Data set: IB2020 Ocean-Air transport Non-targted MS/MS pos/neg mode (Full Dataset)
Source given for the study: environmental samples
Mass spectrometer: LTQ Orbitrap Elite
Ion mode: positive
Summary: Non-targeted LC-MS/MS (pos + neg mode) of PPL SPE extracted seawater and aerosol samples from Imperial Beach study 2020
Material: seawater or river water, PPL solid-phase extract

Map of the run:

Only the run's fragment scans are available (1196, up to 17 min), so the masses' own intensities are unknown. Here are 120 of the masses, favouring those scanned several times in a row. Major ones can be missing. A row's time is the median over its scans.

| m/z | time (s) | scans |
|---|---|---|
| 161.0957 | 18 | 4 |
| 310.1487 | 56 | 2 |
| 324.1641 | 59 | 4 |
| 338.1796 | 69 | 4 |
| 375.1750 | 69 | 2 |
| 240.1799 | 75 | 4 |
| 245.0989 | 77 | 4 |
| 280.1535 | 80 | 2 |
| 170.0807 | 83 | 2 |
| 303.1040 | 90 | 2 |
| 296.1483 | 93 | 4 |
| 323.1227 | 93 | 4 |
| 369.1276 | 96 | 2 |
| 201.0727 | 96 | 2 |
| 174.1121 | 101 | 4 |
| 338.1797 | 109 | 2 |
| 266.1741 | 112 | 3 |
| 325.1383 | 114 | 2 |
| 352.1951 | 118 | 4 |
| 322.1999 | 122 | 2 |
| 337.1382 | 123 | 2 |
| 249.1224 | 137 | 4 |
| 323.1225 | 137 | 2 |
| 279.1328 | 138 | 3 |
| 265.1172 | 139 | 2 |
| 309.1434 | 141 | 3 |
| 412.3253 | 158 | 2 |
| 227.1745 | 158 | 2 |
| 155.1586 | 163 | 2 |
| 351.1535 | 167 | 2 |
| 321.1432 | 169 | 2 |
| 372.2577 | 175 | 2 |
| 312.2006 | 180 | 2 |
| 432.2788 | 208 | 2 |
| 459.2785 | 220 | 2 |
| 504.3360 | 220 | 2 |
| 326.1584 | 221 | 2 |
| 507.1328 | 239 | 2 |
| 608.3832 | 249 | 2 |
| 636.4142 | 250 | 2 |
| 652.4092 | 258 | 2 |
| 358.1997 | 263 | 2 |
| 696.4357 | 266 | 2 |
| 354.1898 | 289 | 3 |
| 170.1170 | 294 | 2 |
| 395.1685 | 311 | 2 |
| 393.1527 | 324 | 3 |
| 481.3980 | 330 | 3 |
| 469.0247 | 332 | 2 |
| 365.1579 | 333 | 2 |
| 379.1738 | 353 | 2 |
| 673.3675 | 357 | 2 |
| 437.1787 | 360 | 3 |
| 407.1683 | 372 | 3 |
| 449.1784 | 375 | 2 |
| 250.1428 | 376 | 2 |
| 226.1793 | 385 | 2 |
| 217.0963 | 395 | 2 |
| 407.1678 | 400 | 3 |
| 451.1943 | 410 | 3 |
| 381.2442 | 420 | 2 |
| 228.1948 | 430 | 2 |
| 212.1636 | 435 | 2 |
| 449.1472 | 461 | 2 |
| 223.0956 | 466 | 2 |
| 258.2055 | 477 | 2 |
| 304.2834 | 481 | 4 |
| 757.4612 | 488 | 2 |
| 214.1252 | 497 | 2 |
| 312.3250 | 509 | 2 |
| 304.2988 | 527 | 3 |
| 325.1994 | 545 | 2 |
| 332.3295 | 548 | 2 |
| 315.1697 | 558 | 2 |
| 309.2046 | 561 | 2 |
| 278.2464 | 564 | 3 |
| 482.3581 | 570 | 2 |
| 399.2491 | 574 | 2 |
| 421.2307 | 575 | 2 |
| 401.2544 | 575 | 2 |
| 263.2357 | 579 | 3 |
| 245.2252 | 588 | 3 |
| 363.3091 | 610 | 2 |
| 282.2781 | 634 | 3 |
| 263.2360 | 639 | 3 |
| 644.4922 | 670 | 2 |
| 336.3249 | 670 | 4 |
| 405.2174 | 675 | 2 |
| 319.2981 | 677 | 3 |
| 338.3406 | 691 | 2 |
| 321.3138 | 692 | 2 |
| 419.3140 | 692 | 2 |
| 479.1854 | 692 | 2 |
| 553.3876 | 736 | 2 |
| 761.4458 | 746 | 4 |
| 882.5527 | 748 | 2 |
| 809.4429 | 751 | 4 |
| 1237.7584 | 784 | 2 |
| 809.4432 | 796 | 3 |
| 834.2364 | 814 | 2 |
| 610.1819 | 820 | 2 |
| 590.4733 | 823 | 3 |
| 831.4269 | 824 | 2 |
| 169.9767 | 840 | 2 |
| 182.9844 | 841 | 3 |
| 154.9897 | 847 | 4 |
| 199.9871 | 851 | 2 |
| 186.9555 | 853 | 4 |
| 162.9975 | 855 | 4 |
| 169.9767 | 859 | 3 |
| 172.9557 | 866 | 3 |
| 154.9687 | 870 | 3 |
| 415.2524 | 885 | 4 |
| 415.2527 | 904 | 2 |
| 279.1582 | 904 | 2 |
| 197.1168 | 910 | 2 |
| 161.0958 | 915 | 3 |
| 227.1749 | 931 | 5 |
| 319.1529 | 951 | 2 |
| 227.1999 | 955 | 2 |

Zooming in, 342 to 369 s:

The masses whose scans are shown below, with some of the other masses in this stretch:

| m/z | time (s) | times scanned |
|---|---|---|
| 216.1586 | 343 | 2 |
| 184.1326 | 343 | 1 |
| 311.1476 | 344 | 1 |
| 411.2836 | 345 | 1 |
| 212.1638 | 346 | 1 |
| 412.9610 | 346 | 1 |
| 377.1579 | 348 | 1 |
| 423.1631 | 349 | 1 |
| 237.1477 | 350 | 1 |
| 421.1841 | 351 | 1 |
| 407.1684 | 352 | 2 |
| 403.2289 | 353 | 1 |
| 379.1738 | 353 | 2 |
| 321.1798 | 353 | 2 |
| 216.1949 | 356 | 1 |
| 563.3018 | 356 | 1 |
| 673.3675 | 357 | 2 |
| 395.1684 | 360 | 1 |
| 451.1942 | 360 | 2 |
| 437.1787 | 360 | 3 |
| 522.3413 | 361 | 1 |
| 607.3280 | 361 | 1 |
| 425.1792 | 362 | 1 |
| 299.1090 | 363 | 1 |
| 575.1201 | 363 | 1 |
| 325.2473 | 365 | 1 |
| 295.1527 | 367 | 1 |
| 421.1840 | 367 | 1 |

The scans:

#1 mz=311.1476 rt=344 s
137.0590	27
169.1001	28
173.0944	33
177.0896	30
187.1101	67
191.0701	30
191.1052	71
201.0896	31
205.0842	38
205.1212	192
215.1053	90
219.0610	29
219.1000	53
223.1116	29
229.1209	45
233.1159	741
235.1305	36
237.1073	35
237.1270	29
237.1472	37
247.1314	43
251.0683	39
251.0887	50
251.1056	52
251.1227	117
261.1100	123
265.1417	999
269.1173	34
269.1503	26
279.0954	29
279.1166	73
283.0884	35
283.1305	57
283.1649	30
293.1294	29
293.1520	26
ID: Likely formula C16H22O6 ([M+H]+, ion C16H23O6+).
Peaks: 187.1101 C13H15O+ loss of C3H8O5; 191.1052 C12H15O2+ loss of C4H8O4; 205.1212 C13H17O2+ loss of C3H6O4; 215.1053 C14H15O2+; 219.1000 C13H15O3+ loss of C3H8O3; 229.1209 C15H17O2+; 233.1159 C14H17O3+ loss of C2H6O3; 247.1314 C15H19O3+ loss of CH2O2 + H2O; 251.0887 C13H15O5+ loss of C3H8O; 261.1100 C15H17O4+; 265.1417 C15H21O4+ loss of CH2O2

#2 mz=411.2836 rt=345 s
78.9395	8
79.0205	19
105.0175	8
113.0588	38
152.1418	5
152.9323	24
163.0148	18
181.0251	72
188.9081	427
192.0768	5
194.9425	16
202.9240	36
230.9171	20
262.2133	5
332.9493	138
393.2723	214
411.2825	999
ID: Composition C22H39N2O5+; not identified further. A better scan would help confirm this.

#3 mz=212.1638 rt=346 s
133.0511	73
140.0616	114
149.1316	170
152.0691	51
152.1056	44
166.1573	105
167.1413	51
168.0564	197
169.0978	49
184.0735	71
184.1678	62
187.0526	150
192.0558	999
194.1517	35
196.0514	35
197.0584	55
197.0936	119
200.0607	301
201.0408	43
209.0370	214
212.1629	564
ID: Tentative composition C12H22NO2+.

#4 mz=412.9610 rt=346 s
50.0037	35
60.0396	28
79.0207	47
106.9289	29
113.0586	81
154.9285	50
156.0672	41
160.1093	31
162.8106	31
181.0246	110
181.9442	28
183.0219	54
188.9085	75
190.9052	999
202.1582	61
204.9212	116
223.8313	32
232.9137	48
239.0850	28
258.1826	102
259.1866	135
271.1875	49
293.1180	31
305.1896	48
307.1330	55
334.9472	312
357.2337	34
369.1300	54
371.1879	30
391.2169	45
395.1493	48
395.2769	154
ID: Likely inorganic or metal-containing ion. A better scan would help confirm this.

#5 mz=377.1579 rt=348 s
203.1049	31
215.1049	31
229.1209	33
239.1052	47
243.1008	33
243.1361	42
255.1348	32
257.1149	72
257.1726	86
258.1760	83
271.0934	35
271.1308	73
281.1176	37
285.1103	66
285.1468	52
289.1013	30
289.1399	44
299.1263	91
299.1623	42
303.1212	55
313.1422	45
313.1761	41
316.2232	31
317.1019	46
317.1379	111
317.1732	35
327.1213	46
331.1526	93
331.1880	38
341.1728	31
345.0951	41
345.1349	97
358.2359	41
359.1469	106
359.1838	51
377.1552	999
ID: Likely formula C20H24O7 ([M+H]+, ion C20H25O7+).

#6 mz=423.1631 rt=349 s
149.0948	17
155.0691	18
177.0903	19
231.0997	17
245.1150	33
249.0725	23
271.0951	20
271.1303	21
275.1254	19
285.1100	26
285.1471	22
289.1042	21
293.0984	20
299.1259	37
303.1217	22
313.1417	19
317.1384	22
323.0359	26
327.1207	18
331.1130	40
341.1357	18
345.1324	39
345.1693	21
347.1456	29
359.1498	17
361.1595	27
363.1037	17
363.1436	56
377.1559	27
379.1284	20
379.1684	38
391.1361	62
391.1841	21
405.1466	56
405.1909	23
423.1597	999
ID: Composition C21H27O9+; not identified further.
Peaks: 149.0948 C10H13O+; 155.0691 C8H11O3+; 177.0903 C11H13O2+; 231.0997 C14H15O3+ loss of C7H12O6; 245.1150 C15H17O3+ loss of C6H10O6; 271.0951 C16H15O4+ loss of C5H12O5; 271.1303 C17H19O3+ loss of C4H8O6; 275.1254 C16H19O4+ loss of C5H8O5; 285.1100 C17H17O4+ loss of C4H10O5; 285.1471 C18H21O3+ loss of C3H6O6; 289.1042 C16H17O5+ loss of C5H10O4; 299.1259 C18H19O4+ loss of C3H8O5; 313.1417 C19H21O4+ loss of C2H6O5; 327.1207 C19H19O5+; 341.1357 C20H21O5+; 347.1456 C19H23O6+ loss of C2H4O3; 363.1037 C18H19O8+ loss of C3H8O; 377.1559 C20H25O7+ loss of CH2O2; 391.1361 C20H23O8+ loss of CH4O; 423.1597 C21H27O9+ (precursor)

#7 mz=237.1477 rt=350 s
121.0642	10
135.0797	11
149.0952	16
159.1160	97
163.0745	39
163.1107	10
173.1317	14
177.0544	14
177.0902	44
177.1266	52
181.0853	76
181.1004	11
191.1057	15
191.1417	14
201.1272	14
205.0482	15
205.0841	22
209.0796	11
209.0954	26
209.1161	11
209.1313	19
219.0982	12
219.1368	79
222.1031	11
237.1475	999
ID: Likely formula C14H20O3 ([M+H]+, ion C14H21O3+).
Peaks: 121.0642 C8H9O+ loss of C6H12O2; 135.0797 C9H11O+ loss of C5H10O2; 149.0952 C10H13O+ loss of C4H8O2; 159.1160 C12H15+ loss of C2H6O3; 163.0745 C10H11O2+ loss of C4H10O; 163.1107 C11H15O+ loss of C3H6O2; 173.1317 C13H17+ loss of CH2O2 + H2O; 177.0902 C11H13O2+ loss of C3H8O; 177.1266 C12H17O+ loss of C2H4O2; 181.0853 C10H13O3+ loss of C4H8; 191.1057 C12H15O2+ loss of C2H6O; 191.1417 C13H19O+ loss of CH2O2; 209.1161 C12H17O3+ loss of C2H4; 219.1368 C14H19O2+ loss of H2O; 237.1475 C14H21O3+ (precursor)

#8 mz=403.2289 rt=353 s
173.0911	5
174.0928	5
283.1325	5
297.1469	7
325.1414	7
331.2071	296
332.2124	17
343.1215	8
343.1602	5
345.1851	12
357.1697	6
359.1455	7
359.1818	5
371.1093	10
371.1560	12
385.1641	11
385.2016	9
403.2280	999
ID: Composition C18H36NaO8+; not identified further. A better scan would help confirm this.
Peaks: 331.2071 C15H32NaO6+ loss of C3H4O2; 345.1851 C15H30NaO7+ loss of C3H6O; 403.2280 C18H36NaO8+ (precursor)

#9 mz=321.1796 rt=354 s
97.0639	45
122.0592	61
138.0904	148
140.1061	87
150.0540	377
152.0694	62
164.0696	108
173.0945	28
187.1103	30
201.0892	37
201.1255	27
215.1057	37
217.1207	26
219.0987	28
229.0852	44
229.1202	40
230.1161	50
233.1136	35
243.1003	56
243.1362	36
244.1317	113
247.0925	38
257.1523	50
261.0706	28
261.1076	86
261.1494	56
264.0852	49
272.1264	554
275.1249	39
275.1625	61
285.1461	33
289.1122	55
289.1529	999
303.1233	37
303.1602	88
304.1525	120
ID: Likely formula C17H24N2O4 ([M+H]+, ion C17H25N2O4+).
Peaks: 97.0639 C6H9O+; 122.0592 C7H8NO+ loss of C10H17NO3; 138.0904 C8H12NO+ loss of C9H13NO3; 140.1061 C8H14NO+ loss of C9H11NO3; 150.0540 C8H8NO2+ loss of C9H17NO2; 152.0694 C8H10NO2+ loss of C9H15NO2; 164.0696 C9H10NO2+ loss of C8H15NO2; 230.1161 C14H16NO2+ loss of C3H9NO2; 243.1003 C15H15O3+; 244.1317 C15H18NO2+ loss of C2H7NO2; 272.1264 C16H18NO3+; 289.1529 C16H21N2O3+ loss of CH4O; 304.1525 C17H22NO4+ loss of NH3

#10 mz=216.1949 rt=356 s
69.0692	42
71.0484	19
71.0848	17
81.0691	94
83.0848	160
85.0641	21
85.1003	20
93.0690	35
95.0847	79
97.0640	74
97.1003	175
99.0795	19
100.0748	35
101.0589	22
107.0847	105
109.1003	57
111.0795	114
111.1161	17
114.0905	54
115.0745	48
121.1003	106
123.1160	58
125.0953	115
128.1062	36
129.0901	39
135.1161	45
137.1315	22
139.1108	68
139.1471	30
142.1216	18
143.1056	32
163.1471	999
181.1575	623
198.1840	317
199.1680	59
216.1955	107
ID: Composition C12H26NO2+; not identified further.
Peaks: 69.0692 C5H9+ loss of C7H17NO2; 81.0691 C6H9+; 83.0848 C6H11+ loss of C6H15NO2; 95.0847 C7H11+; 97.0640 C6H9O+; 97.1003 C7H13+ loss of C5H13NO2; 107.0847 C8H11+; 109.1003 C8H13+; 111.0795 C7H11O+; 114.0905 C6H12NO+ loss of C6H14O; 115.0745 C6H11O2+ loss of C6H15N; 121.1003 C9H13+; 123.1160 C9H15+; 135.1161 C10H15+; 139.1108 C9H15O+; 163.1471 C12H19+ loss of 2 H2O + NH3; 181.1575 C12H21O+ loss of H2O + NH3; 198.1840 C12H24NO+ loss of H2O; 199.1680 C12H23O2+ loss of NH3; 216.1955 C12H26NO2+ (precursor)

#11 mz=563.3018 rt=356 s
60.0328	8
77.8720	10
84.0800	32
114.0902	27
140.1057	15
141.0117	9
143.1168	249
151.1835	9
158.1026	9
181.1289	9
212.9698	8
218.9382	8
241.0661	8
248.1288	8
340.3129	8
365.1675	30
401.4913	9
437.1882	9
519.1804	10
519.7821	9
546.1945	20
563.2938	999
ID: Small ions: 143.1168 C7H15N2O+, 140.1057 C8H14NO+, 114.0902 C6H12NO+, 84.0800 C5H10N+. Formula: undetermined. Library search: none.

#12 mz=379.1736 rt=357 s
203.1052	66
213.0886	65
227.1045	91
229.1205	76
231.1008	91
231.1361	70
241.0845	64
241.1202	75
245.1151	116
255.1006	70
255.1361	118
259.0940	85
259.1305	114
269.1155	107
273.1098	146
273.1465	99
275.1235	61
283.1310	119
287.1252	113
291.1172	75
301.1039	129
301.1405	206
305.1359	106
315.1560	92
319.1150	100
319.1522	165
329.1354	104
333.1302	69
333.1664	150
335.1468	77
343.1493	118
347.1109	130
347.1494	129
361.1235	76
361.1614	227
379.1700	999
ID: Likely formula C20H26O7 ([M+H]+, ion C20H27O7+).
Peaks: 203.1052 C13H15O2+ loss of C7H12O5; 213.0886 C14H13O2+ loss of C6H14O5; 227.1045 C15H15O2+ loss of C5H12O5; 229.1205 C15H17O2+ loss of C5H10O5; 231.1361 C15H19O2+ loss of C5H8O5; 241.1202 C16H17O2+ loss of C4H10O5; 245.1151 C15H17O3+ loss of C5H10O4; 255.1361 C17H19O2+ loss of C3H8O5; 259.0940 C15H15O4+ loss of C5H12O3; 259.1305 C16H19O3+ loss of C4H8O4; 269.1155 C17H17O3+; 273.1098 C16H17O4+ loss of C4H10O3; 273.1465 C17H21O3+ loss of C3H6O4; 283.1310 C18H19O3+; 287.1252 C17H19O4+ loss of C3H8O3; 301.1039 C17H17O5+; 301.1405 C18H21O4+ loss of C2H6O3; 305.1359 C17H21O5+ loss of C3H6O2; 315.1560 C19H23O4+ loss of CH2O2 + H2O; 319.1150 C17H19O6+ loss of C3H8O; 319.1522 C18H23O5+ loss of C2H4O2; 329.1354 C19H21O5+; 333.1302 C18H21O6+ loss of C2H6O; 333.1664 C19H25O5+ loss of CH2O2; 335.1468 C18H23O6+ loss of C2H4O; 361.1614 C20H25O6+ loss of H2O; 379.1700 C20H27O7+ (precursor)

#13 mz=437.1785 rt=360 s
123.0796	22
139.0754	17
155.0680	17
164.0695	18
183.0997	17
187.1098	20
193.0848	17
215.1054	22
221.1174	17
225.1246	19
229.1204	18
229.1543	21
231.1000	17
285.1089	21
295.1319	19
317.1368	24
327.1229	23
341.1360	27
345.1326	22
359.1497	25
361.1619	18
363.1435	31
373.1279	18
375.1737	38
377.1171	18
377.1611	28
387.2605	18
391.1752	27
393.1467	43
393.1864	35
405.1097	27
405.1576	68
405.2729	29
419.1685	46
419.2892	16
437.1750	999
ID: Tentative composition C22H29O9+.

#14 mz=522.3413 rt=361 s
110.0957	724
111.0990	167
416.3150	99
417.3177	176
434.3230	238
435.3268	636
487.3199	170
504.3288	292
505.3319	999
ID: Mass differences fit H2O to 504.3288. Small ions: 110.0957 C7H12N+. Formula: undetermined. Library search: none.

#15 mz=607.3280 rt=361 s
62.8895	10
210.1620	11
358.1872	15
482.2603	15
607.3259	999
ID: Composition C27H52NaO13+; not identified further. This ion alone may not settle the call.

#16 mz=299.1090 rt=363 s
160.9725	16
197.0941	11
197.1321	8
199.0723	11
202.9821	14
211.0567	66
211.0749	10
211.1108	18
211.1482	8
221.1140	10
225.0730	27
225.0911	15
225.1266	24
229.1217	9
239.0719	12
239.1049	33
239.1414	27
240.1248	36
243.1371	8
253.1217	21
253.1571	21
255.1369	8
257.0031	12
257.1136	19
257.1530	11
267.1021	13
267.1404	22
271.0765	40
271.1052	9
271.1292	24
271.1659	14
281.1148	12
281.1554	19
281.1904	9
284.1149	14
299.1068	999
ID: Likely calcium adduct ion: CaC12H23N2O2S+.

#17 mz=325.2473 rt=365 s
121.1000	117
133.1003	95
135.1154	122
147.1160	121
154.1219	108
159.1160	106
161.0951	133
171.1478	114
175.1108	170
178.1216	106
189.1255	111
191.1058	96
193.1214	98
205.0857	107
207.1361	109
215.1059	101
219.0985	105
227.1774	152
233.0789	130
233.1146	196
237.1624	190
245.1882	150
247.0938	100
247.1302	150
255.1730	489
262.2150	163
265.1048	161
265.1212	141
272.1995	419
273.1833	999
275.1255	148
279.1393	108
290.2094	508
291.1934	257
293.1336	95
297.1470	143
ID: Tentative composition C18H33N2O3+. This ion alone may not settle the call.

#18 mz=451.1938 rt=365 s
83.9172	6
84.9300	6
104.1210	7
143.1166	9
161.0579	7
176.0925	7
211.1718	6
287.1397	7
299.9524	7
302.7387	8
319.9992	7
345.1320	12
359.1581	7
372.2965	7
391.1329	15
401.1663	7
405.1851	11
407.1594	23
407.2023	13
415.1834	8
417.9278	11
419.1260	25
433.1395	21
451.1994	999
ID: Mass differences fit CO2 to 407.2023. Small ions: 143.1166 C7H15N2O+. Formula: undetermined. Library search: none.

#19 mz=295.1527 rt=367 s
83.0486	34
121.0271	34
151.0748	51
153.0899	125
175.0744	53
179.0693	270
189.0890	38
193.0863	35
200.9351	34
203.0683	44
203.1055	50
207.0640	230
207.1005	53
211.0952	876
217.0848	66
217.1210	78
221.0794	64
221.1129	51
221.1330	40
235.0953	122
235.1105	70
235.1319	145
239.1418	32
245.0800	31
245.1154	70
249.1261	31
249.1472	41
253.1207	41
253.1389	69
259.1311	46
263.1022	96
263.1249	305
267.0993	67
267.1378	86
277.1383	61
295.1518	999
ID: Likely formula C16H22O5 ([M+H]+, ion C16H23O5+).
Peaks: 151.0748 C9H11O2+ loss of C7H12O3; 153.0899 C9H13O2+ loss of C7H10O3; 175.0744 C11H11O2+ loss of C5H12O3; 179.0693 C10H11O3+ loss of C6H12O2; 189.0890 C12H13O2+ loss of C4H10O3; 203.1055 C13H15O2+ loss of C3H8O3; 207.0640 C11H11O4+ loss of C5H12O; 207.1005 C12H15O3+ loss of C4H8O2; 211.0952 C11H15O4+ loss of C5H8O; 217.0848 C13H13O3+; 217.1210 C14H17O2+ loss of C2H6O3; 221.0794 C12H13O4+ loss of C4H10O; 235.0953 C13H15O4+ loss of C3H8O; 235.1319 C14H19O3+ loss of C2H4O2; 245.1154 C15H17O3+; 249.1472 C15H21O3+ loss of CH2O2; 259.1311 C16H19O3+ loss of 2 H2O; 263.1249 C15H19O4+ loss of CH4O; 295.1518 C16H23O5+ (precursor)

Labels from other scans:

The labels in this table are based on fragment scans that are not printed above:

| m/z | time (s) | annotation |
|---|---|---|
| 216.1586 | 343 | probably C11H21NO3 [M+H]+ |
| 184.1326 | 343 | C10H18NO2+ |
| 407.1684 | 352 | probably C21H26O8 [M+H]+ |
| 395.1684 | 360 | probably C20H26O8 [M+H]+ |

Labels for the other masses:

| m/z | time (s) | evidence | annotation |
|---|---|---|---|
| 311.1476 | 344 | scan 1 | probably C16H22O6 [M+H]+ |
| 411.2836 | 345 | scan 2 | probably C22H39N2O5+ |
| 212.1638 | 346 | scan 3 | tentatively C12H22NO2+ |
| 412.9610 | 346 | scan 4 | probably an inorganic or metal-containing ion |
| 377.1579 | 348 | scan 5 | probably C20H24O7 [M+H]+ |
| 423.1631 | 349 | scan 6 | C21H27O9+ |
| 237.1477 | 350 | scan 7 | probably C14H20O3 [M+H]+ |
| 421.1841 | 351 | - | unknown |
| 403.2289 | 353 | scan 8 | probably C18H36NaO8+ |
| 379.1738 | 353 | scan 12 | probably C20H26O7 [M+H]+ |
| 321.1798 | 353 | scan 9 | probably C17H24N2O4 [M+H]+ |
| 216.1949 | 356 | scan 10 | C12H26NO2+ |
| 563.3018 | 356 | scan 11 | unknown |
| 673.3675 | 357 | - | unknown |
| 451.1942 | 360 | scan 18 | unknown |
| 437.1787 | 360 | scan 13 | tentatively C22H29O9+ |
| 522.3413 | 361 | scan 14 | unknown |
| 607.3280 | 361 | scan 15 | probably C27H52NaO13+ |
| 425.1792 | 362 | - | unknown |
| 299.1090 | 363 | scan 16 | probably a calcium adduct ion |
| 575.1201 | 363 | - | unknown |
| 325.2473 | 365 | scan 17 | tentatively C18H33N2O3+ |
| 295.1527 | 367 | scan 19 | probably C16H22O5 [M+H]+ |
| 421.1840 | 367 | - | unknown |